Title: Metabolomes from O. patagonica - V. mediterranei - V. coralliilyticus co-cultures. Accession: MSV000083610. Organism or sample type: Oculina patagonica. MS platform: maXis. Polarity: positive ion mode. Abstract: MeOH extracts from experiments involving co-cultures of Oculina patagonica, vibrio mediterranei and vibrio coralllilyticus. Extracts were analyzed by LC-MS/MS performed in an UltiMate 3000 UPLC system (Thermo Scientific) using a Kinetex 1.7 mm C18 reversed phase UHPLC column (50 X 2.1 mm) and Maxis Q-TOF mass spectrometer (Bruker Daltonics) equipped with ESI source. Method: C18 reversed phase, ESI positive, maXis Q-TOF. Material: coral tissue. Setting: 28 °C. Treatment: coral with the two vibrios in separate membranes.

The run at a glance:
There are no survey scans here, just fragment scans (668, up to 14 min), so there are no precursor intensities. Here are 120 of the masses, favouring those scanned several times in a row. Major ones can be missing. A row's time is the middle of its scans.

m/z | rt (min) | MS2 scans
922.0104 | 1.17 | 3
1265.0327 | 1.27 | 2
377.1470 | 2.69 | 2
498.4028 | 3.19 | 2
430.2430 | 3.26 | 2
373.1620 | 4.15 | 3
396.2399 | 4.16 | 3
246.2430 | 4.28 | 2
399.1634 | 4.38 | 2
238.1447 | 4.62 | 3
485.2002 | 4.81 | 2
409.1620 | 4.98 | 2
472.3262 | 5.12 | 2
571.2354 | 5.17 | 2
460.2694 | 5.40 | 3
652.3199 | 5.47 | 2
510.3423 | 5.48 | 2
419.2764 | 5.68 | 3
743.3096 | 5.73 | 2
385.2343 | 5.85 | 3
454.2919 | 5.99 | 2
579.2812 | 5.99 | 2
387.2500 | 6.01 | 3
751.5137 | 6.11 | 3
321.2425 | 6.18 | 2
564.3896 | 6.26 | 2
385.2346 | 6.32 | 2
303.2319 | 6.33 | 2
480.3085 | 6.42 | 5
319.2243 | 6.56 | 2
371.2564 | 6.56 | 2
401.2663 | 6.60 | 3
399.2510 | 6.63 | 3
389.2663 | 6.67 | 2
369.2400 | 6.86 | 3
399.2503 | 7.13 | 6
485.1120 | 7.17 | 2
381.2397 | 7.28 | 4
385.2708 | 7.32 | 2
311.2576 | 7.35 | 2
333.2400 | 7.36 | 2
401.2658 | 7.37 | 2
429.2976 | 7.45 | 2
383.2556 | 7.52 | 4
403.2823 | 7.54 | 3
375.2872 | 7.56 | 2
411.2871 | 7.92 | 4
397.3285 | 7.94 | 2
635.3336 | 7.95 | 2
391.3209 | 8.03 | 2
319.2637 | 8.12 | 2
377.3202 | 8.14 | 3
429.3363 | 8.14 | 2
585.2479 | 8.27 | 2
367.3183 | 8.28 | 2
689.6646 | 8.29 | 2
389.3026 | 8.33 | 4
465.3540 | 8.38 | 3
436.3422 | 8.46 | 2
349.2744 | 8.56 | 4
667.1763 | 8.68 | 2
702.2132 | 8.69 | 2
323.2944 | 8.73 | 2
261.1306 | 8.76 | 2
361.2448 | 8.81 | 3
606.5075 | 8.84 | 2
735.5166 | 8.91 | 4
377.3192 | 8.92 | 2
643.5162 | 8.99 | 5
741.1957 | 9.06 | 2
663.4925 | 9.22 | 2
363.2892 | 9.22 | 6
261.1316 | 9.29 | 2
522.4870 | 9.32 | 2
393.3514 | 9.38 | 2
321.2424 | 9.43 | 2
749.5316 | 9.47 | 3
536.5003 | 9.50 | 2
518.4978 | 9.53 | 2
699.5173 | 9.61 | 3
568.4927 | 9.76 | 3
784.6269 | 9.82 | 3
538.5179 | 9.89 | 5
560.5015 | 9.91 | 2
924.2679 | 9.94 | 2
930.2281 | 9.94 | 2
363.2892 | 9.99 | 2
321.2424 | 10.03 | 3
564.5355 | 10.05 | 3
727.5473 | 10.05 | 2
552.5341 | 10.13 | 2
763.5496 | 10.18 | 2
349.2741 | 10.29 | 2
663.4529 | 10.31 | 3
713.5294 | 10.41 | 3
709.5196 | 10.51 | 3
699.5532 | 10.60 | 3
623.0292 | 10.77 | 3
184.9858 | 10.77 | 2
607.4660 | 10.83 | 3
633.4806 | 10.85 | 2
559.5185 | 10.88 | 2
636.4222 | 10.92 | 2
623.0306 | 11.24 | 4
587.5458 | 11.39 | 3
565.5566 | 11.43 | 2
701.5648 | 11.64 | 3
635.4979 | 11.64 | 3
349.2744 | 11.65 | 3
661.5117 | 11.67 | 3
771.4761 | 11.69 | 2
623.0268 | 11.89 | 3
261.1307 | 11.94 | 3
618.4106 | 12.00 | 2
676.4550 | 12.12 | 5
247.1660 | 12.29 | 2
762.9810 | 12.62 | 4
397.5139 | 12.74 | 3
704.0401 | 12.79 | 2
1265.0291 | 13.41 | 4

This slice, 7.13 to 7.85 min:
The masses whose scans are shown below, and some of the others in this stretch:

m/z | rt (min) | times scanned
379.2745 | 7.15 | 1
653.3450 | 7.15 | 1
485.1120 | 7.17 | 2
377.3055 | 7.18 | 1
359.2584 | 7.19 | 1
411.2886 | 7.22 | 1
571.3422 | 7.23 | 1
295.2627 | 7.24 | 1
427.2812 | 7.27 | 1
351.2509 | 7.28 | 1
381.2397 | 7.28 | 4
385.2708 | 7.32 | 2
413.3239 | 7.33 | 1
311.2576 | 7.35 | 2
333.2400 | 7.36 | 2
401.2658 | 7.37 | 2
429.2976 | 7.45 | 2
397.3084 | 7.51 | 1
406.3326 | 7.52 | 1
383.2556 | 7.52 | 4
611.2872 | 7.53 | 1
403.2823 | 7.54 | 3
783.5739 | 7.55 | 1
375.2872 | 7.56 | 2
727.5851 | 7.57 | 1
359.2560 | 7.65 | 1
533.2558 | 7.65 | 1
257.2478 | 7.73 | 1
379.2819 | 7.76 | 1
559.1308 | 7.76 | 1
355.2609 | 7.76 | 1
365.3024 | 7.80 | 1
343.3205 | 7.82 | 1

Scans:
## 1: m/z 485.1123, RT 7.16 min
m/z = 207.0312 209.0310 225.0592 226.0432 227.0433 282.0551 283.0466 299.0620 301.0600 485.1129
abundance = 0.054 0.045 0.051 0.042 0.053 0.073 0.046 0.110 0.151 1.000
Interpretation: Ion formula probably C23H21F3N2NaO3S+. Another ion of the same compound would help confirm this.
Peak assignments: 207.0312 C5H10F3O3S+; 225.0592 C11H13O3S+; 226.0432 C12H7F2NNa+; 485.1129 C23H21F3N2NaO3S+ precursor

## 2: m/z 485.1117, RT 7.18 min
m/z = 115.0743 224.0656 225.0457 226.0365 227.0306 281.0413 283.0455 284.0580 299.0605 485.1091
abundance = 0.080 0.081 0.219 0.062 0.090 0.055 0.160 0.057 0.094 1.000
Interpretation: Likely siloxane background ion.

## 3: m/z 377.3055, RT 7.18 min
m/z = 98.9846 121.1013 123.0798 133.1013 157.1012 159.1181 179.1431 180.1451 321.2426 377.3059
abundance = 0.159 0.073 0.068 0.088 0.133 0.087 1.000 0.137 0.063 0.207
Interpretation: Ion formula probably C24H41O3+.
Peak assignments: 121.1013 C9H13+; 123.0798 C8H11O+; 133.1013 C10H13+; 157.1012 C12H13+; 159.1181 C12H15+; 179.1431 C12H19O+ (loss of C12H22O2); 321.2426 C20H33O3+ (loss of C4H8); 377.3059 C24H41O3+ precursor

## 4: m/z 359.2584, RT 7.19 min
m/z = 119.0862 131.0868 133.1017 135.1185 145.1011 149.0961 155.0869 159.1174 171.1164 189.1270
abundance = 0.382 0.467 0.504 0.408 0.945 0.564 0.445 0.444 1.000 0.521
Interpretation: Ion formula probably C23H35O3+.
Peak assignments: 119.0862 C9H11+; 131.0868 C10H11+; 133.1017 C10H13+; 145.1011 C11H13+; 149.0961 C10H13O+; 155.0869 C12H11+; 159.1174 C12H15+; 171.1164 C13H15+ (loss of C10H20O3); 189.1270 C13H17O+ (loss of C10H18O2)
Candidates for C23H34O3 [M+H]+, with the chance of each: CC(=O)OC1CCC2(C)C(CC=C3C2CCC2(C)C(C(C)=O)CCC32)C1, p=8%; CC(=O)OC1CCC2(C)C3=CCC4(C)C(C(C)=O)CCC4C3CCC2C1, p=5%; CC(=O)OC1CCC2(C)C(CCC3C4=CCC(C(C)=O)C4(C)CCC32)C1, p=4%; none of these, p=83%

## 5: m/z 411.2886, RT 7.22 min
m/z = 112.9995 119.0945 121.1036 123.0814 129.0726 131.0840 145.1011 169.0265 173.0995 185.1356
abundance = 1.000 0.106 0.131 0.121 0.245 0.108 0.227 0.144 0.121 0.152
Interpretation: Ion formula probably C20H44O6P+. This scan alone may not settle the call.
Peak assignments: 112.9995 CH6O4P+; 123.0814 C8H11O+; 145.1011 C11H13+; 169.0265 C4H10O5P+
Candidates for C20H43O6P [M+H]+, with the chance of each: mlpa(O-16:0), CCCCCCCCCCCCCCCCOCC(O)COP(=O)(O)OC, p=25%; bis[2-(2-ethylhexoxy)ethyl] hydrogen phosphate, CCCCC(CC)COCCOP(=O)(O)OCCOCC(CC)CCCC, p=6%; 2,3-dioctoxypropyl methyl hydrogen phosphate, CCCCCCCCOCC(COP(=O)(O)OC)OCCCCCCCC, p=6%; none of these, p=63%

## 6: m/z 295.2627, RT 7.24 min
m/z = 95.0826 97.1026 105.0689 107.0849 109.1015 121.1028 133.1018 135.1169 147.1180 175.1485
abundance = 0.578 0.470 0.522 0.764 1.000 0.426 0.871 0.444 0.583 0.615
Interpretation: Composition C19H35O2+; not identified further. Much of the strong signal is not assigned to this ion.

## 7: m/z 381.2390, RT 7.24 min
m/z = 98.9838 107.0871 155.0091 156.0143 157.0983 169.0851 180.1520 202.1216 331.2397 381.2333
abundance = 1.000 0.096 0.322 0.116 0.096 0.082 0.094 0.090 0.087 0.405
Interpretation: Unknown.

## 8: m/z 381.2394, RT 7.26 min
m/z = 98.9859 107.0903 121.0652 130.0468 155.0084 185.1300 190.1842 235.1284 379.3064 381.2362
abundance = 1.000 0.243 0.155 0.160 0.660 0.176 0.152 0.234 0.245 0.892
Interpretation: No annotation.

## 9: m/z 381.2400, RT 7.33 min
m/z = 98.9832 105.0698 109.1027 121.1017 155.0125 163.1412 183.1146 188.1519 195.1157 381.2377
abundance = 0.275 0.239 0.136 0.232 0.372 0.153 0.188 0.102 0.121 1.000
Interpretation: Fragments with one fitting formula: 121.1017 C9H13+, 105.0698 C8H9+.

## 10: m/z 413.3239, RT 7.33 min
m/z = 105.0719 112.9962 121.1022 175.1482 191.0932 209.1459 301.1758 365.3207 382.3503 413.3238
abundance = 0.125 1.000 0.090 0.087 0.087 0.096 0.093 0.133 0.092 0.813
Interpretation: Precursor loses CH4S to 365.3207. Fragments with one fitting formula: 121.1022 C9H13+.

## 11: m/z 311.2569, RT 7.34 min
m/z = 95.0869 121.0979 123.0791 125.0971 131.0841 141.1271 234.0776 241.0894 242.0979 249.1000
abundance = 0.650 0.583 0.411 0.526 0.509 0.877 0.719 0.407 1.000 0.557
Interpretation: Ion formula probably C19H35O3+. Much of the strong signal is not assigned to this ion.

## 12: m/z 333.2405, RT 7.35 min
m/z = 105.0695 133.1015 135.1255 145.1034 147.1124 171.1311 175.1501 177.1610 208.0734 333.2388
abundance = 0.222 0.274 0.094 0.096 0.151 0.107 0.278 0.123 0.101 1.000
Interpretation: Fragments with one fitting formula: 147.1124 C6H15N2O2+, 133.1015 C10H13+.

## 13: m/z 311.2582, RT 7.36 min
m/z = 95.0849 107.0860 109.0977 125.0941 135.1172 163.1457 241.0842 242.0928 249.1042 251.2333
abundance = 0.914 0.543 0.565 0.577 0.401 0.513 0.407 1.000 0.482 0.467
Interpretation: Composition C19H35O3+; not identified further. Much of the strong signal is not assigned to this ion.

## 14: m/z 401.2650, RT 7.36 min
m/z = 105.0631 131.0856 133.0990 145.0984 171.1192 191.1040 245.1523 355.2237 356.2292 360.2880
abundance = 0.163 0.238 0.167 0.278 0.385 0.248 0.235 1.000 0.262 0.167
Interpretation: Precursor loses C2H6O to 355.2237. Fragments with one fitting formula: 131.0856 C10H11+.

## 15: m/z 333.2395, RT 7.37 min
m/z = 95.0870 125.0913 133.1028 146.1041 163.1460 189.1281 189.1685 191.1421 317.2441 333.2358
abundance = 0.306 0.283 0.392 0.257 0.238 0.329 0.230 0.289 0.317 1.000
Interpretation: Fragments with one fitting formula: 95.0870 C7H11+.

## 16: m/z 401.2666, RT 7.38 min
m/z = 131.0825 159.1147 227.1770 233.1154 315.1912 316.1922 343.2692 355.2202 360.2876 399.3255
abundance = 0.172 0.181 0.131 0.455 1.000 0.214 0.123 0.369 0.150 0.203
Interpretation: Not annotated.

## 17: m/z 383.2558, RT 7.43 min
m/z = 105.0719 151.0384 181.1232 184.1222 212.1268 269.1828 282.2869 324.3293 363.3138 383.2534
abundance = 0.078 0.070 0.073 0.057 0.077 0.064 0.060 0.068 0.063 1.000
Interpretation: Ion formula probably C23H36NaO3+. Another ion of the same compound would help confirm this.

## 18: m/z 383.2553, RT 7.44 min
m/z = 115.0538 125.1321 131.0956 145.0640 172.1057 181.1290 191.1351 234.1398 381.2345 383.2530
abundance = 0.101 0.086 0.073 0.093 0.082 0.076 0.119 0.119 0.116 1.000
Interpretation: Composition C23H36NaO3+; not identified further. Another ion of the same compound would help confirm this.

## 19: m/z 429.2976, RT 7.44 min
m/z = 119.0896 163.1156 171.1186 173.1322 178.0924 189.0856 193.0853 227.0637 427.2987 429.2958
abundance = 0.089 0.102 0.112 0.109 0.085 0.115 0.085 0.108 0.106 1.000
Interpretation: Ion formula probably C25H42NaO4+. Another ion of the same compound would help confirm this.

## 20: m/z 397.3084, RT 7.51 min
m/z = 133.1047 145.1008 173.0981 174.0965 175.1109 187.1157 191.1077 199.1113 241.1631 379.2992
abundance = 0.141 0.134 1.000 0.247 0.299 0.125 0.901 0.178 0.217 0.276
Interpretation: Composition C27H41O2+; not identified further. Much of the strong signal is not assigned to this ion.

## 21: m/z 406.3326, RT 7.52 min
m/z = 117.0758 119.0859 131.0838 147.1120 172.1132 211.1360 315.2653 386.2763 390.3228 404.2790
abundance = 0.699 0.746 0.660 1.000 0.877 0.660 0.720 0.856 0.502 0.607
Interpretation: Ion formula probably C25H44NO3+.

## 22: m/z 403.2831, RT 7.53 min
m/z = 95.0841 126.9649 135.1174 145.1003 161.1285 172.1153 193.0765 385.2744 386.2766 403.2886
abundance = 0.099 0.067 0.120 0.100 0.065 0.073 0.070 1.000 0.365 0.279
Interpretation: Ion formula probably C25H39O4+.
Peak assignments: 135.1174 C10H15+; 145.1003 C11H13+; 385.2744 C25H37O3+ (loss of H2O); 403.2886 C25H39O4+ precursor

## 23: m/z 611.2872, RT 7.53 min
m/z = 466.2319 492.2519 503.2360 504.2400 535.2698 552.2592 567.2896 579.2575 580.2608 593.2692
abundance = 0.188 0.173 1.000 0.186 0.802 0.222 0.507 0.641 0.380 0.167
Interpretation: Ion formula probably C35H39N4O6+.
Peak assignments: 503.2360 C33H31N2O3+ (loss of C2H8N2O3); 535.2698 C33H35N4O3+ (loss of C2H4O3); 579.2575 C34H35N4O5+ (loss of CH4O)
Candidates for C35H38N4O6 [M+H]+, with the chance of each: CCC1c2cc3[nH]c4c(c3C)C(=O)C(C(=O)OC)c4c3nc(cc4[nH]c(cc(n2)C1C)c(C(C)=O)c4C)C(C)C3CCC(=O)O, p=20%; C=Cc1c2[nH]c(c1C)C=C1NC(=C3c4[nH]c(c(C)c4C(=O)C3C(=O)OC)C=c3[nH]c(c(C)c3CC)=C2)C(CC2OC2(O)O)C1C, p=5%; CCc1c2[nH]c(c1C)C=C1NC(=C3c4[nH]c(c(C)c4C(=O)C3C(=O)OC)C=c3[nH]c(c(C=O)c3CC)=C2)C(CCC(=O)O)C1C, p=4%; C=Cc1c(C)c2cc3nc(c(CC(=O)OC)c4nc(cc5[nH]c(cc1[nH]2)c(C)c5CC)C(C)=C4C(=O)O)C(CCC(=O)O)C3C, p=3%; none of these, p=68%

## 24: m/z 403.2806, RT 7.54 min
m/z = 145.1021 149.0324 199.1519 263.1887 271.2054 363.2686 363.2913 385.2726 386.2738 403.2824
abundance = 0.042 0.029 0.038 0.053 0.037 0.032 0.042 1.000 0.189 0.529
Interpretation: Ion formula probably C23H40NaO4+.
Peak assignments: 145.1021 C11H13+; 363.2913 C23H39O3+ (loss of HNaO); 385.2726 C23H38NaO3+ (loss of H2O); 403.2824 C23H40NaO4+ precursor

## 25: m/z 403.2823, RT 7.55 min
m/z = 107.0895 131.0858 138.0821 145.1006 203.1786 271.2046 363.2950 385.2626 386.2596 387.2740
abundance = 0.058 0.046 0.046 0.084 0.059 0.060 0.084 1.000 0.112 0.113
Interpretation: Ion formula probably C23H40NaO4+. This scan alone may not settle the call. Much of the strong signal is not assigned to this ion.

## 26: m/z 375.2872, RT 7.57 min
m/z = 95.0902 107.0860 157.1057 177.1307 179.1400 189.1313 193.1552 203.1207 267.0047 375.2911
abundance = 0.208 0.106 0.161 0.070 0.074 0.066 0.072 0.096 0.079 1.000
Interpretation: Fragments with one fitting formula: 107.0860 C8H11+.

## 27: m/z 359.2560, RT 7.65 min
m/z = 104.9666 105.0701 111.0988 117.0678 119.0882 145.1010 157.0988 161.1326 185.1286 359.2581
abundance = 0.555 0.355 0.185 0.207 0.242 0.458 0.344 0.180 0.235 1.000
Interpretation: Ion formula probably C21H36NaO3+. Another ion of the same compound would help confirm this.

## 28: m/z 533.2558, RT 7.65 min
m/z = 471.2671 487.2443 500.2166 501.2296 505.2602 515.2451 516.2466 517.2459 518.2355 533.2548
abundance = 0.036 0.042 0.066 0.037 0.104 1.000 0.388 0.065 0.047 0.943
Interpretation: Ion formula probably C33H33N4O3+.
Peak assignments: 505.2602 C32H33N4O2+ (loss of CO); 515.2451 C33H31N4O2+ (loss of H2O); 533.2548 C33H33N4O3+ precursor

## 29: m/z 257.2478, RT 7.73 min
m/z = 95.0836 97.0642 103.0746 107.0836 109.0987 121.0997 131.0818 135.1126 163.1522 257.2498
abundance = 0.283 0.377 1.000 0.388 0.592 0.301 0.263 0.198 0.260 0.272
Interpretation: Ion formula probably C16H33O2+. Much of the strong signal is not assigned to this ion.

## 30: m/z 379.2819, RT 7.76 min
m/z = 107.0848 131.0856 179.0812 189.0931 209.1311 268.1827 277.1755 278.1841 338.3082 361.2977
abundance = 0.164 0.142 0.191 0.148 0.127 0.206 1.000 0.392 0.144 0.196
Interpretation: Fragments with one fitting formula: 131.0856 C10H11+.

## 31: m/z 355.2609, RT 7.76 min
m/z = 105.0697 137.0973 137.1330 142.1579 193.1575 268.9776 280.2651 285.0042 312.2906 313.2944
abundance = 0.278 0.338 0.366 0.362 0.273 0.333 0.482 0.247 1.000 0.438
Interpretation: Fragments with one fitting formula: 142.1579 C9H20N+, 137.1330 C10H17+, 137.0973 C9H13O+, 105.0697 C8H9+.

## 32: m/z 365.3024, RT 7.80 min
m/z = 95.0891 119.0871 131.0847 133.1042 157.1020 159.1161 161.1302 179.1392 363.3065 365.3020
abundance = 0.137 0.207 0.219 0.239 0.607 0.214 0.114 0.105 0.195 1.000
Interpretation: Fragments with one fitting formula: 157.1020 C12H13+.

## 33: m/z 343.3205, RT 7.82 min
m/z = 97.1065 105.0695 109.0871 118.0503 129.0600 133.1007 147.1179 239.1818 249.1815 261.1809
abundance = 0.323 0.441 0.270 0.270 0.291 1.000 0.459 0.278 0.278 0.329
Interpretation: Ion formula probably C21H43O3+. Much of the strong signal is not assigned to this ion.

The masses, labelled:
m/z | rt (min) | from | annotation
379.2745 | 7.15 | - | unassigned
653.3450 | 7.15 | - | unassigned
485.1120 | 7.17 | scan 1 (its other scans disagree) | tentatively C23H21F3N2NaO3S+
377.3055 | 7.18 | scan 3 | tentatively C24H41O3+
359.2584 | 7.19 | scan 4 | tentatively C23H35O3+
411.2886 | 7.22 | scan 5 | tentatively C20H44O6P+
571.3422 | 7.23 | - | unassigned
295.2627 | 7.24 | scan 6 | probably C19H35O2+ (the spectrum may be mixed)
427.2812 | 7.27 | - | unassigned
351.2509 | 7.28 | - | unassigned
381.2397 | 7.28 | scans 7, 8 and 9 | unassigned
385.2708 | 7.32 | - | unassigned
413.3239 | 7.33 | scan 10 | unassigned
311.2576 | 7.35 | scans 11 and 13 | tentatively C19H35O3+ (the spectrum may be mixed)
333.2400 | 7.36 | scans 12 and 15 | unassigned
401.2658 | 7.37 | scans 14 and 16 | unassigned
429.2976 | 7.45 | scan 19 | tentatively C25H42NaO4+
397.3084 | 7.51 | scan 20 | probably C27H41O2+ (the spectrum may be mixed)
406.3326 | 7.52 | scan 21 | tentatively C25H44NO3+
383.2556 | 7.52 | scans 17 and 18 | tentatively C23H36NaO3+
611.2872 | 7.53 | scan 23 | tentatively C35H39N4O6+
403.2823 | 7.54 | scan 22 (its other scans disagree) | tentatively C25H39O4+
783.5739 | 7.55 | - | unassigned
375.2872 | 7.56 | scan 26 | unassigned
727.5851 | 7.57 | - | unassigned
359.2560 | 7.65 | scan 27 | tentatively C21H36NaO3+
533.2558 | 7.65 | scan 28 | tentatively C33H33N4O3+
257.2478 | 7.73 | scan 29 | tentatively C16H33O2+ (the spectrum may be mixed)
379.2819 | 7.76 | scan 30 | unassigned
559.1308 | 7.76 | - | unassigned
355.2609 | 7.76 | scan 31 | unassigned
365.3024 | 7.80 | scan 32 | unassigned
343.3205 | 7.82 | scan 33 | tentatively C21H43O3+ (the spectrum may be mixed)